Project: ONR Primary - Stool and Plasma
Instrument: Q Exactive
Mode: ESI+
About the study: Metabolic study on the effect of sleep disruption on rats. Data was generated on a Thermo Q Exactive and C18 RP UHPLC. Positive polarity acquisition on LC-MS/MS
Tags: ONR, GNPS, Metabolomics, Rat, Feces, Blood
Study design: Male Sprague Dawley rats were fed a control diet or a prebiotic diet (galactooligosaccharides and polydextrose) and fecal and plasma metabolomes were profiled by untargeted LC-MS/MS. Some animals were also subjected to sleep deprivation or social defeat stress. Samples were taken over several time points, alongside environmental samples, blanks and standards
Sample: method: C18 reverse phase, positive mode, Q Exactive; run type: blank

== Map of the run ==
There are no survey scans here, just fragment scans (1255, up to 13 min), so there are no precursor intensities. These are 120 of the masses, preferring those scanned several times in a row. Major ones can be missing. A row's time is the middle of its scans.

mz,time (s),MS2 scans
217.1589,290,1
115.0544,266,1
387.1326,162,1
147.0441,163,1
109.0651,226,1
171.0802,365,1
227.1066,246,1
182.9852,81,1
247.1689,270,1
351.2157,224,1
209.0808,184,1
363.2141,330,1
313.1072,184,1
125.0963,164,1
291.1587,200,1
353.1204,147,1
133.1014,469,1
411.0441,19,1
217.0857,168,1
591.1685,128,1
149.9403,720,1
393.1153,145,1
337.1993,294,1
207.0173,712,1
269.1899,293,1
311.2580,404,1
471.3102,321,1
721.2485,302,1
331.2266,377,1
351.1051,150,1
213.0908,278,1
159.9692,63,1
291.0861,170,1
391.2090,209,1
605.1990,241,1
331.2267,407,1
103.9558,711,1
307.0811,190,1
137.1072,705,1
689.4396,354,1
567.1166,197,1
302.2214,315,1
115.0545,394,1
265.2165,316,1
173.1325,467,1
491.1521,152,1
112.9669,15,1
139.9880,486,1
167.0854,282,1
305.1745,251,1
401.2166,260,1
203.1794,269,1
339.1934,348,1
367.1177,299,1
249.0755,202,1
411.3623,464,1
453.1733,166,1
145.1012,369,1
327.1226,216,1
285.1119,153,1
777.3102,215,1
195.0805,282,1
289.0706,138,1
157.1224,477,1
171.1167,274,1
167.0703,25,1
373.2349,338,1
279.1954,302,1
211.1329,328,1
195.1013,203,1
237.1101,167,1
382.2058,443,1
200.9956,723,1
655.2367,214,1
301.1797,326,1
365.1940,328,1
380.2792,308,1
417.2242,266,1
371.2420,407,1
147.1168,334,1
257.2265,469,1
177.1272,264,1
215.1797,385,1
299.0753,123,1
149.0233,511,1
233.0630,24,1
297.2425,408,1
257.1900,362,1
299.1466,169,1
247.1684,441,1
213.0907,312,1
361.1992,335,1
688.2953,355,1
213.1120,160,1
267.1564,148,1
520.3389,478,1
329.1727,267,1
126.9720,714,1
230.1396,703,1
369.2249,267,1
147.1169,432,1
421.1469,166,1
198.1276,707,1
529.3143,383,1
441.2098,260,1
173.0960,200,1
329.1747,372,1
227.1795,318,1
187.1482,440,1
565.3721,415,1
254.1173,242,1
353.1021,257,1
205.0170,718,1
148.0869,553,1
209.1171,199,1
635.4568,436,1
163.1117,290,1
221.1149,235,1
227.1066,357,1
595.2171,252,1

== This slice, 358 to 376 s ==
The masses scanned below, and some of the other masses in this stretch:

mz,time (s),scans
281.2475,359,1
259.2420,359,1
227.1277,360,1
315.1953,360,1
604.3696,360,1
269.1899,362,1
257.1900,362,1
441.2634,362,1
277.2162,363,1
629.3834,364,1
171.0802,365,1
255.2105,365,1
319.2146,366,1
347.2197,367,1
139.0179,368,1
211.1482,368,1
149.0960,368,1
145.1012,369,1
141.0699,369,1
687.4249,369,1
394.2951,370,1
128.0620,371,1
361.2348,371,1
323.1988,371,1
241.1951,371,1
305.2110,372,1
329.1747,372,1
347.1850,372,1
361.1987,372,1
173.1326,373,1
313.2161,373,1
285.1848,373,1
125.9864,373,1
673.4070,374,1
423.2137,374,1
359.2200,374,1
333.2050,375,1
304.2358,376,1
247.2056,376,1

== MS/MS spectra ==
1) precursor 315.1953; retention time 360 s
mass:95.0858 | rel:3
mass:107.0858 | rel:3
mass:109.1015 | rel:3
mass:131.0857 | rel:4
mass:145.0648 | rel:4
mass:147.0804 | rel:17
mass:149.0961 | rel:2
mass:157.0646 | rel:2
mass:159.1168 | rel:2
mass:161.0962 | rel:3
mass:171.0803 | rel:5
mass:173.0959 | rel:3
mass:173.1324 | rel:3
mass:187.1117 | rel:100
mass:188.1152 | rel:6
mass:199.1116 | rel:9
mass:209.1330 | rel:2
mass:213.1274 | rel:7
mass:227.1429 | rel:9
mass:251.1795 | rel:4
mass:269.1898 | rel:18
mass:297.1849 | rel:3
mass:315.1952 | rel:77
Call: Neutral formula C20H26O3 ([M+H]+); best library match 1,4a-dimethyl-9-oxo-7-propan-2-yl-3,4,10,10a-tetrahydro-2H-phenanthrene-1-carboxylic acid, SMILES CC(C)c1ccc2c(c1)C(=O)CC1C(C)(C(=O)O)CCCC21C. Class: Lipids and lipid-like molecules > Prenol lipids.
Peaks:
315.1952: precursor
269.1898: C19H25O+ (CH2O2 lost)
251.1795: C19H23+ (CH2O2 + H2O lost)
227.1429: C16H19O+ (C4H8O2 lost)
213.1274: C15H17O+
209.1330: C16H17+
199.1116: C14H15O+
187.1117: C13H15O+
173.1324: C13H17+
173.0959: C12H13O+
171.0803: C12H11O+
147.0804: C10H11O+
145.0648: C10H9O+
131.0857: C10H11+

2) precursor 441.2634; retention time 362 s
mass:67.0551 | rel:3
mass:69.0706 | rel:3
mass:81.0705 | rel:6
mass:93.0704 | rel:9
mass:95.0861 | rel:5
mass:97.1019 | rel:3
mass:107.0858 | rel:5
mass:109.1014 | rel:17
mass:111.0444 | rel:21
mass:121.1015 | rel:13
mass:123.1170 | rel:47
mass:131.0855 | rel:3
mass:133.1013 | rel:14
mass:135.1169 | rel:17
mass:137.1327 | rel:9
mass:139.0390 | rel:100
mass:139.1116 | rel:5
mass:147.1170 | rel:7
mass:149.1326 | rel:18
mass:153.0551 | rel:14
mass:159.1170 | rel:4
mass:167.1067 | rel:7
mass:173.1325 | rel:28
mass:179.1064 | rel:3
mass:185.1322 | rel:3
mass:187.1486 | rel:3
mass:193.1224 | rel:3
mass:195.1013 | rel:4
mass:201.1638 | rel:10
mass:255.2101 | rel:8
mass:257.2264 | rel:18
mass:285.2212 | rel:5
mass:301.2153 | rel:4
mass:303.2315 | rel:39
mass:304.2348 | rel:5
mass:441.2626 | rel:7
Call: Composition C27H37O5+; not identified further. Estimated probability 0.98.
Peaks:
441.2626: precursor
303.2315: C20H31O2+
285.2212: C20H29O+
257.2264: C19H29+
201.1638: C15H21+
195.1013: C11H15O3+
173.1325: C13H17+
167.1067: C10H15O2+
159.1170: C12H15+
153.0551: C8H9O3+
149.1326: C11H17+
147.1170: C11H15+
139.1116: C9H15O+
139.0390: C7H7O3+
137.1327: C10H17+
135.1169: C10H15+
133.1013: C10H13+
123.1170: C9H15+
121.1015: C9H13+
111.0444: C6H7O2+
109.1014: C8H13+
107.0858: C8H11+
95.0861: C7H11+
93.0704: C7H9+
81.0705: C6H9+

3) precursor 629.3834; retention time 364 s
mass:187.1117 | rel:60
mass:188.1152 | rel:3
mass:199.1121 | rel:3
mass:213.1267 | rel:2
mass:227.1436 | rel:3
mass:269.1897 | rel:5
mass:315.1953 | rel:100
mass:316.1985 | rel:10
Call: Appears at about the same time as scan 1, and together they fit one molecule, C20H26O3, as [M+H]+ there and [2M+H]+ here. That would make the ion C40H53O6+.
Peaks:
315.1953: C20H27O3+
269.1897: C19H25O+
187.1117: C13H15O+

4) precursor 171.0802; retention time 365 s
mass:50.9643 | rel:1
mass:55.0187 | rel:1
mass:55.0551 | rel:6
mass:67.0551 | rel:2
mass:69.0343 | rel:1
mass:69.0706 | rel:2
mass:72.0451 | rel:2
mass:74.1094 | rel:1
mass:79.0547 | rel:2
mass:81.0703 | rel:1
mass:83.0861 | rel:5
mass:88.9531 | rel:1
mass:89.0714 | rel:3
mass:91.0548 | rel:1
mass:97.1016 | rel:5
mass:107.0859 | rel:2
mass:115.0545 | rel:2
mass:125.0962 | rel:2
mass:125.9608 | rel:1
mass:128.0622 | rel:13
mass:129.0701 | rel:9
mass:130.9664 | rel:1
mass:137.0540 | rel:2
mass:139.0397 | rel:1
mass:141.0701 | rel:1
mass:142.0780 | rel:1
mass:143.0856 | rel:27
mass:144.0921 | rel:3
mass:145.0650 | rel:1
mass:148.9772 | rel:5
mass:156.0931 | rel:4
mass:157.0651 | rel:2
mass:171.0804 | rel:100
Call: Composition C12H11O+; not identified further. Estimated probability 1.00.
Peaks:
171.0804: precursor
157.0651: C11H9O+ (CH2 lost)
145.0650: C10H9O+ (C2H2 lost)
143.0856: C11H11+ (CO lost)
129.0701: C10H9+ (C2H2O lost)
128.0622: C10H8+•
115.0545: C9H7+ (C3H4O lost)
79.0547: C6H7+ (C6H4O lost)
67.0551: C5H7+
55.0551: C4H7+

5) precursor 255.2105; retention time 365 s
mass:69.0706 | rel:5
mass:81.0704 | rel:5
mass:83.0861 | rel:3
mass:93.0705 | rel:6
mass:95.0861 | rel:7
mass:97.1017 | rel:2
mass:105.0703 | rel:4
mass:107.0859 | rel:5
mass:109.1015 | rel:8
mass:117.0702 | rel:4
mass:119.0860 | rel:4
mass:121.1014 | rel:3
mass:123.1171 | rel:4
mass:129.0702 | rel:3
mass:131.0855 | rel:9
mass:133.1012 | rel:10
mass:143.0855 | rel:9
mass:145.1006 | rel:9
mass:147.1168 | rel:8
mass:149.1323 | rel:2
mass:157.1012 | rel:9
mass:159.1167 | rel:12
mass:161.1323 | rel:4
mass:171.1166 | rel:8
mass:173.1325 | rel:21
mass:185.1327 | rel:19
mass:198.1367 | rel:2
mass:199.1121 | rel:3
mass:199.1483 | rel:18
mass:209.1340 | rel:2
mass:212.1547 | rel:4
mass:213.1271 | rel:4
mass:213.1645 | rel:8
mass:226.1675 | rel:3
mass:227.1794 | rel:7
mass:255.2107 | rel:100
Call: Composition C19H27+; not identified further. Estimated probability 1.00.
Peaks:
255.2107: precursor
227.1794: C17H23+ (C2H4 lost)
213.1645: C16H21+ (C3H6 lost)
199.1483: C15H19+ (C4H8 lost)
185.1327: C14H17+ (C5H10 lost)
173.1325: C13H17+ (C6H10 lost)
171.1166: C13H15+ (C6H12 lost)
161.1323: C12H17+ (C7H10 lost)
159.1167: C12H15+ (C7H12 lost)
157.1012: C12H13+ (C7H14 lost)
149.1323: C11H17+
147.1168: C11H15+
145.1006: C11H13+
143.0855: C11H11+
133.1012: C10H13+
131.0855: C10H11+
129.0702: C10H9+
123.1171: C9H15+
121.1014: C9H13+
119.0860: C9H11+
117.0702: C9H9+
109.1015: C8H13+
107.0859: C8H11+
105.0703: C8H9+
97.1017: C7H13+
95.0861: C7H11+
93.0705: C7H9+
83.0861: C6H11+
81.0704: C6H9+
69.0706: C5H9+

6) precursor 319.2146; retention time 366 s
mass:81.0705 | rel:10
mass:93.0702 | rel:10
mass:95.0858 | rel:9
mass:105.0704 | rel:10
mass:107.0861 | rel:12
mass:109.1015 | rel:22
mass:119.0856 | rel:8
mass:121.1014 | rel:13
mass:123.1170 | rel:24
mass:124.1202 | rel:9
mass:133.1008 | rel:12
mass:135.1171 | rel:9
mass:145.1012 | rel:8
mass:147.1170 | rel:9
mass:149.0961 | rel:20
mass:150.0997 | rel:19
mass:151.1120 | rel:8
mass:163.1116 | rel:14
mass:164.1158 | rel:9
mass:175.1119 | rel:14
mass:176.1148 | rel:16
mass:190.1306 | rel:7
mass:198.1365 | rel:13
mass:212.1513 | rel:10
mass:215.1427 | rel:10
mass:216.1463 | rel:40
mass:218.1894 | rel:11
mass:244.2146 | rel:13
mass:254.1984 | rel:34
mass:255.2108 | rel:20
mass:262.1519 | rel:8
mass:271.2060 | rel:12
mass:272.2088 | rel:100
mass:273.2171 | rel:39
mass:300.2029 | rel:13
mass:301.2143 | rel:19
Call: Small ions: 147.1170 C11H15+, 145.1012 C11H13+, 135.1171 C10H15+, 123.1170 C9H15+, 121.1014 C9H13+, 119.0856 C9H11+, 109.1015 C8H13+, 107.0861 C8H11+, 105.0704 C8H9+, 95.0858 C7H11+, 93.0702 C7H9+, 81.0705 C6H9+. Formula: undetermined. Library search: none.

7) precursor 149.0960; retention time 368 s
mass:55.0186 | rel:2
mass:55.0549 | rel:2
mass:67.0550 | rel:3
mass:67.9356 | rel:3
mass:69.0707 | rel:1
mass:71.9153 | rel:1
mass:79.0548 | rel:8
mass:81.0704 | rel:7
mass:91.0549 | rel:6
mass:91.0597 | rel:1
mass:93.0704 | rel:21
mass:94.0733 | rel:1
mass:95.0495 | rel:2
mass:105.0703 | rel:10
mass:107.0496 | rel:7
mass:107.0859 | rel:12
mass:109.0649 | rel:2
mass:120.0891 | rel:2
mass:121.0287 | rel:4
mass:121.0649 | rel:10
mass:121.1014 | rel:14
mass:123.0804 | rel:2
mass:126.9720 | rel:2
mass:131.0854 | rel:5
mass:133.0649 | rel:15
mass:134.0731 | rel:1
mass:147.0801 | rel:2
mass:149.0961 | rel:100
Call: Composition C10H13O+; not identified further. Estimated probability 1.00.
Peaks:
149.0961: precursor
133.0649: C9H9O+ (CH4 lost)
131.0854: C10H11+ (H2O lost)
123.0804: C8H11O+ (C2H2 lost)
121.1014: C9H13+ (CO lost)
121.0649: C8H9O+ (C2H4 lost)
109.0649: C7H9O+ (C3H4 lost)
107.0859: C8H11+ (C2H2O lost)
107.0496: C7H7O+ (C3H6 lost)
105.0703: C8H9+ (C2H4O lost)
95.0495: C6H7O+ (C4H6 lost)
93.0704: C7H9+ (C3H4O lost)
91.0549: C7H7+ (C3H6O lost)
81.0704: C6H9+ (C4H4O lost)
79.0548: C6H7+ (C4H6O lost)
69.0707: C5H9+ (C5H4O lost)
67.0550: C5H7+ (C5H6O lost)
55.0549: C4H7+ (C6H6O lost)
55.0186: C3H3O+ (C7H10 lost)

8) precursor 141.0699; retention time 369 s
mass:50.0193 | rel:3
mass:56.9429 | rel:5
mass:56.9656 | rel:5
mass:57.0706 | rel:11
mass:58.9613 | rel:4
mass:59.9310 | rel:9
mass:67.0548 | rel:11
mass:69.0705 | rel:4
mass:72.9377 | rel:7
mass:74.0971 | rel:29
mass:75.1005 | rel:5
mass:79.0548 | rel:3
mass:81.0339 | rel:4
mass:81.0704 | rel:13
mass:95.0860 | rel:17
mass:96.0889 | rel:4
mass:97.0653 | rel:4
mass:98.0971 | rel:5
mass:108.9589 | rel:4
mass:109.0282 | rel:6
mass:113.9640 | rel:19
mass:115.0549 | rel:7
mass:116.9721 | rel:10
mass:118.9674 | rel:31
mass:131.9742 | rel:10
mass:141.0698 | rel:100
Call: Tentative composition C11H9+. Possibly formed in the source.

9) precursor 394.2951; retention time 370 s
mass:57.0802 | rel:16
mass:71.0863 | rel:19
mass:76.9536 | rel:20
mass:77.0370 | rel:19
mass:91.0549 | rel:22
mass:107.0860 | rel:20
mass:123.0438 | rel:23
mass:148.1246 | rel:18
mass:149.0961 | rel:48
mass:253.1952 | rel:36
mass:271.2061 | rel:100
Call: Tentative composition C23H40NO4+. Some main peaks are unassigned, so the spectrum may be mixed.

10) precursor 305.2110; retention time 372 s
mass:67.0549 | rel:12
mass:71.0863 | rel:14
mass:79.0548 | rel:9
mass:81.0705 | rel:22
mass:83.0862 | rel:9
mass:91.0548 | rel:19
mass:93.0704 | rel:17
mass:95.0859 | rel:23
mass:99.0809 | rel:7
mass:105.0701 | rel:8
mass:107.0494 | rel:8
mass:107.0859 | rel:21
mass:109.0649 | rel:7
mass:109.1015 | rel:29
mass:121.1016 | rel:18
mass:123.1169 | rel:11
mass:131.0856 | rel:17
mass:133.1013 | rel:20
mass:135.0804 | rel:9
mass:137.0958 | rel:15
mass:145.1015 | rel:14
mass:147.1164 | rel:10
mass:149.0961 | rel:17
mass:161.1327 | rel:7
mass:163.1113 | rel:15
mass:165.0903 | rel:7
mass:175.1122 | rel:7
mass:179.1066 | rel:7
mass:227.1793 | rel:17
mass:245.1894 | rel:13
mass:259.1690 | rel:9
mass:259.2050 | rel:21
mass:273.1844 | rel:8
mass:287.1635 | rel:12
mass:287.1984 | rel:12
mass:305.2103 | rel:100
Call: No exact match. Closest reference: FA 18:4;O ([M+H-H2O]+ 275.2006), shifted by +30.0106 (+CH2O). That gives C19H29O3+. The scaffold is a hypothesis.
Peaks:
305.2103: precursor
179.1066: C11H15O2+
175.1122: C12H15O+
163.1113: C11H15O+
161.1327: C12H17+
149.0961: C10H13O+
147.1164: C11H15+
145.1015: C11H13+
137.0958: C9H13O+
135.0804: C9H11O+
133.1013: C10H13+
131.0856: C10H11+
123.1169: C9H15+
121.1016: C9H13+
109.1015: C8H13+
109.0649: C7H9O+
107.0859: C8H11+
107.0494: C7H7O+
105.0701: C8H9+
99.0809: C6H11O+
95.0859: C7H11+
93.0704: C7H9+
91.0548: C7H7+
83.0862: C6H11+
81.0705: C6H9+
79.0548: C6H7+
67.0549: C5H7+

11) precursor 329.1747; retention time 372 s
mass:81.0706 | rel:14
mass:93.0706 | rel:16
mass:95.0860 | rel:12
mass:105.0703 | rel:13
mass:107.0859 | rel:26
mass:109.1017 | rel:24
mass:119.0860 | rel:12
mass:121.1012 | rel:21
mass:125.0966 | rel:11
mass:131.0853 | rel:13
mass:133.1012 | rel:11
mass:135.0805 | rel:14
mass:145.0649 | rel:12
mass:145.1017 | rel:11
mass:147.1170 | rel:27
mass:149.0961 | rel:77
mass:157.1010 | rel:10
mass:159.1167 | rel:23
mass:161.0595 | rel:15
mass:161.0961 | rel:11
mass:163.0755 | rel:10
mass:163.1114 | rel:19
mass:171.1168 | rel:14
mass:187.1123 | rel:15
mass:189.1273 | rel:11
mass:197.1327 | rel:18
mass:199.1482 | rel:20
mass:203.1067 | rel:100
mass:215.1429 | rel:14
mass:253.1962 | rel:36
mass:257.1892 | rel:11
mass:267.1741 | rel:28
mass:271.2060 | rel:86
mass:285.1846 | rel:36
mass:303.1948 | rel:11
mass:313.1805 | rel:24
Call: Composition C20H25O4+; not identified further. Estimated probability 0.99.
Peaks:
285.1846: C19H25O2+ (CO2 lost)
267.1741: C19H23O+ (CH2O3 lost)
215.1429: C15H19O+
203.1067: C13H15O2+
199.1482: C15H19+
197.1327: C15H17+
189.1273: C13H17O+
187.1123: C13H15O+
171.1168: C13H15+
163.1114: C11H15O+
163.0755: C10H11O2+
161.0961: C11H13O+
161.0595: C10H9O2+
159.1167: C12H15+
157.1010: C12H13+
149.0961: C10H13O+
147.1170: C11H15+
145.1017: C11H13+
145.0649: C10H9O+
135.0805: C9H11O+
133.1012: C10H13+
131.0853: C10H11+
125.0966: C8H13O+
121.1012: C9H13+
119.0860: C9H11+
109.1017: C8H13+
107.0859: C8H11+
105.0703: C8H9+
95.0860: C7H11+
93.0706: C7H9+
81.0706: C6H9+

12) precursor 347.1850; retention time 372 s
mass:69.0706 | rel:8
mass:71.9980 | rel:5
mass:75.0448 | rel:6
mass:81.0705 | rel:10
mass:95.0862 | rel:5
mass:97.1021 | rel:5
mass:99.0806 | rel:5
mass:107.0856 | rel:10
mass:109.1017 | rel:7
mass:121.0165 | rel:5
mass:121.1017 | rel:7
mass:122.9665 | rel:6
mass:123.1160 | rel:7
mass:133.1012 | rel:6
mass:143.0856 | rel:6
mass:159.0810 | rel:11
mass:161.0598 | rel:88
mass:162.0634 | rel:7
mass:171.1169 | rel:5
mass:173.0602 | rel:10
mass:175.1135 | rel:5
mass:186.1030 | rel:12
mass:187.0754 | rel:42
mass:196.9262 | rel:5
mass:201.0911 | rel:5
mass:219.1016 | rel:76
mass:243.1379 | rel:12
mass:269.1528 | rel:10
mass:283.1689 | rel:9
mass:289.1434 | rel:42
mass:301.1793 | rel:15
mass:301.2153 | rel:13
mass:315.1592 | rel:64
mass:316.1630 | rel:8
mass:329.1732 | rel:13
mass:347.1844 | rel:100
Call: Composition C20H27O5+; not identified further. Estimated probability 0.99.
Peaks:
347.1844: precursor
315.1592: C19H23O4+ (CH4O lost)
301.1793: C19H25O3+ (CH2O2 lost)
289.1434: C17H21O4+ (C3H6O lost)
283.1689: C19H23O2+ (CH2O2 + H2O lost)
243.1379: C16H19O2+
219.1016: C13H15O3+
201.0911: C13H13O2+
187.0754: C12H11O2+
173.0602: C11H9O2+
171.1169: C13H15+
161.0598: C10H9O2+
159.0810: C11H11O+
143.0856: C11H11+
133.1012: C10H13+
123.1160: C9H15+
121.1017: C9H13+
109.1017: C8H13+
107.0856: C8H11+
99.0806: C6H11O+
97.1021: C7H13+
95.0862: C7H11+
81.0705: C6H9+
75.0448: C3H7O2+
69.0706: C5H9+

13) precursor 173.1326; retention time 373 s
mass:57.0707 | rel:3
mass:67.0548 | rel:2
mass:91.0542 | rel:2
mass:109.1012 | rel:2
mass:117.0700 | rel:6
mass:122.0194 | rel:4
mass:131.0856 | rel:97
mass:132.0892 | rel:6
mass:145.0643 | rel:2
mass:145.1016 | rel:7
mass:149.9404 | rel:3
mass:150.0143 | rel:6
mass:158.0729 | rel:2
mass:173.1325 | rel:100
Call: Composition C13H17+; not identified further. Estimated probability 0.99.
Peaks:
173.1325: precursor
145.1016: C11H13+ (C2H4 lost)
131.0856: C10H11+ (C3H6 lost)
117.0700: C9H9+ (C4H8 lost)

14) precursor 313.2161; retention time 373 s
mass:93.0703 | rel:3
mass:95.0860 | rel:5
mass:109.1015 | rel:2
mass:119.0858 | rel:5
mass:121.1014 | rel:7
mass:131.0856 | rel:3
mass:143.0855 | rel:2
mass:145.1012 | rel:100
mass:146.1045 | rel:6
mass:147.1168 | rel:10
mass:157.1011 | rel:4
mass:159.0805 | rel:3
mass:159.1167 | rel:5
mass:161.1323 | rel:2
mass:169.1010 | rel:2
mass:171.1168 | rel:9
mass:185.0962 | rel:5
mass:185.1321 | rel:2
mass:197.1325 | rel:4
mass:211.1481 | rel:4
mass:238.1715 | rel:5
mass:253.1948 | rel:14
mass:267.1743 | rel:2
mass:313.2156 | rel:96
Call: Composition C21H29O2+; not identified further. Estimated probability 0.99.
Peaks:
313.2156: precursor
253.1948: C19H25+ (C2H4O2 lost)
211.1481: C16H19+
197.1325: C15H17+
185.0962: C13H13O+
171.1168: C13H15+
159.1167: C12H15+
147.1168: C11H15+
145.1012: C11H13+
121.1014: C9H13+
119.0858: C9H11+
95.0860: C7H11+

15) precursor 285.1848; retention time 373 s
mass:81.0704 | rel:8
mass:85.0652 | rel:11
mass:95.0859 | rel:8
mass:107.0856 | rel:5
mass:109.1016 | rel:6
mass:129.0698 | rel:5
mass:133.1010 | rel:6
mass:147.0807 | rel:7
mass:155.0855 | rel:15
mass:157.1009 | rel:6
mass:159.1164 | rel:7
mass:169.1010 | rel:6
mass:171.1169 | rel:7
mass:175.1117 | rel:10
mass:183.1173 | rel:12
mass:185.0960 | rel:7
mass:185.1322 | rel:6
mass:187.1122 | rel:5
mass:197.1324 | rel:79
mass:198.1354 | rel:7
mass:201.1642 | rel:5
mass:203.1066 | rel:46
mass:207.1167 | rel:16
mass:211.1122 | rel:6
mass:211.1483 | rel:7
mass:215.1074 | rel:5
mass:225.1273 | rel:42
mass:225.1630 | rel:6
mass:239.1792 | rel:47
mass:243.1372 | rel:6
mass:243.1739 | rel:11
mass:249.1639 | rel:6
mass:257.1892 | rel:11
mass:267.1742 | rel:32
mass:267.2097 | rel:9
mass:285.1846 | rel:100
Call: Composition C19H25O2+; not identified further. Estimated probability 1.00.
Peaks:
285.1846: precursor
267.1742: C19H23O+ (H2O lost)
249.1639: C19H21+ (2 H2O lost)
243.1739: C17H23O+ (C2H2O lost)
239.1792: C18H23+ (CH2O2 lost)
225.1273: C16H17O+ (C3H8O lost)
215.1074: C14H15O2+ (C5H10 lost)
211.1483: C16H19+ (C3H6O2 lost)
211.1122: C15H15O+ (C4H10O lost)
207.1167: C16H15+
203.1066: C13H15O2+ (C6H10 lost)
201.1642: C15H21+ (C4H4O2 lost)
197.1324: C15H17+ (C4H8O2 lost)
187.1122: C13H15O+ (C6H10O lost)
185.1322: C14H17+
185.0960: C13H13O+
183.1173: C14H15+
175.1117: C12H15O+
171.1169: C13H15+
169.1010: C13H13+
159.1164: C12H15+
157.1009: C12H13+
155.0855: C12H11+
147.0807: C10H11O+
133.1010: C10H13+
129.0698: C10H9+
109.1016: C8H13+
107.0856: C8H11+
95.0859: C7H11+
85.0652: C5H9O+
81.0704: C6H9+

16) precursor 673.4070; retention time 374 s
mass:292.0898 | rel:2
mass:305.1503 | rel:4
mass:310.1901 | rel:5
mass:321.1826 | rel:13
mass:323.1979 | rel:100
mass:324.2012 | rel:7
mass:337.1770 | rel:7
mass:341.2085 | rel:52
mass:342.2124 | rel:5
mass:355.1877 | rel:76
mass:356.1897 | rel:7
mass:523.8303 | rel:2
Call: C40H58NaO7+; most likely C40H58O7 as [M+Na]+. No structure assigned. Estimated probability 0.73.
Peaks:
355.1877: C20H28NaO4+
341.2085: C20H30NaO3+
337.1770: C20H26NaO3+
323.1979: C20H28NaO2+
321.1826: C20H26NaO2+

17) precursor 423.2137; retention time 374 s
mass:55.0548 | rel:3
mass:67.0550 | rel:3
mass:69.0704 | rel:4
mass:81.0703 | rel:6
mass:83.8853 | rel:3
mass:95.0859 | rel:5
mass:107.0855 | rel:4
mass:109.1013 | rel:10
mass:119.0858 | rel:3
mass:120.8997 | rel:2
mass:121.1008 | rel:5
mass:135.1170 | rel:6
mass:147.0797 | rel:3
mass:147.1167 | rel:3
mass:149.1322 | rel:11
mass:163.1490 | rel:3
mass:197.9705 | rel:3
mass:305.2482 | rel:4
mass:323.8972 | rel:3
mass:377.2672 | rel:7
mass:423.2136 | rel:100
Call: Small ions: 149.1322 C11H17+, 147.1167 C11H15+, 135.1170 C10H15+, 121.1008 C9H13+, 119.0858 C9H11+, 109.1013 C8H13+, 107.0855 C8H11+, 95.0859 C7H11+, 81.0703 C6H9+, 69.0704 C5H9+, 55.0548 C4H7+. Formula: undetermined. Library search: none.

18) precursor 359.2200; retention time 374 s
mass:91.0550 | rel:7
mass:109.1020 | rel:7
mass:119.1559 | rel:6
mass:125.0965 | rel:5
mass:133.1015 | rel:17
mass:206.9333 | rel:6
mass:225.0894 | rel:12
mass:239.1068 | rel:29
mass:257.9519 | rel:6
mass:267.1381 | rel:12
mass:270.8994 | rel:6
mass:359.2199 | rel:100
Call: Small ions: 133.1015 C10H13+, 125.0965 C8H13O+. Formula: undetermined. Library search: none.

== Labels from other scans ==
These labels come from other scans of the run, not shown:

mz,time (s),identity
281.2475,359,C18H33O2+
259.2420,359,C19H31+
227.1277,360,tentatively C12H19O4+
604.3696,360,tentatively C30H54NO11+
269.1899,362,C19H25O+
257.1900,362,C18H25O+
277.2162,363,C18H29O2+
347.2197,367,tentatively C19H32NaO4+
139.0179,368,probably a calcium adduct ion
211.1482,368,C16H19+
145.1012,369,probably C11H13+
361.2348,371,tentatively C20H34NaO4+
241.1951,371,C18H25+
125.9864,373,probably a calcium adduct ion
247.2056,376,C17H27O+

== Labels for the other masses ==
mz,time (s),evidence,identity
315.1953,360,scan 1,"putatively 1,4a-dimethyl-9-oxo-7-propan-2-yl-3,4,10,10a-tetrahydro-2H-phenanthrene-1-carboxylic acid, C20H26O3 [M+H]+"
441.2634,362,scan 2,C27H37O5+
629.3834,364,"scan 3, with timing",probably [2M+H]+ of the molecule that gives 315.1953 (C20H26O3)
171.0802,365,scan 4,C12H11O+
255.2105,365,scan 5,C19H27+
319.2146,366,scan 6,unknown
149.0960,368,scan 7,C10H13O+
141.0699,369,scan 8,tentatively C11H9+
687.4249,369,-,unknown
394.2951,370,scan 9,tentatively C23H40NO4+ (the spectrum may be mixed)
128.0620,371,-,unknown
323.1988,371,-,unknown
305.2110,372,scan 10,C19H29O3+
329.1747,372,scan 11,C20H25O4+
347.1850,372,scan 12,C20H27O5+
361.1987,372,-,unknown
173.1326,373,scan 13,C13H17+
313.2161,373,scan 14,C21H29O2+
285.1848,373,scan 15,C19H25O2+
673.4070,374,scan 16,probably C40H58O7 [M+Na]+
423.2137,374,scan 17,unknown
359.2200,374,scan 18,unknown
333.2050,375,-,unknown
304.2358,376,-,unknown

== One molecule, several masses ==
- At 360 s, 2 masses probably come from one molecule, putatively 1,4a-dimethyl-9-oxo-7-propan-2-yl-3,4,10,10a-tetrahydro-2H-phenanthrene-1-carboxylic acid (C20H26O3): 315.1953 [M+H]+ and 629.3834 [2M+H]+.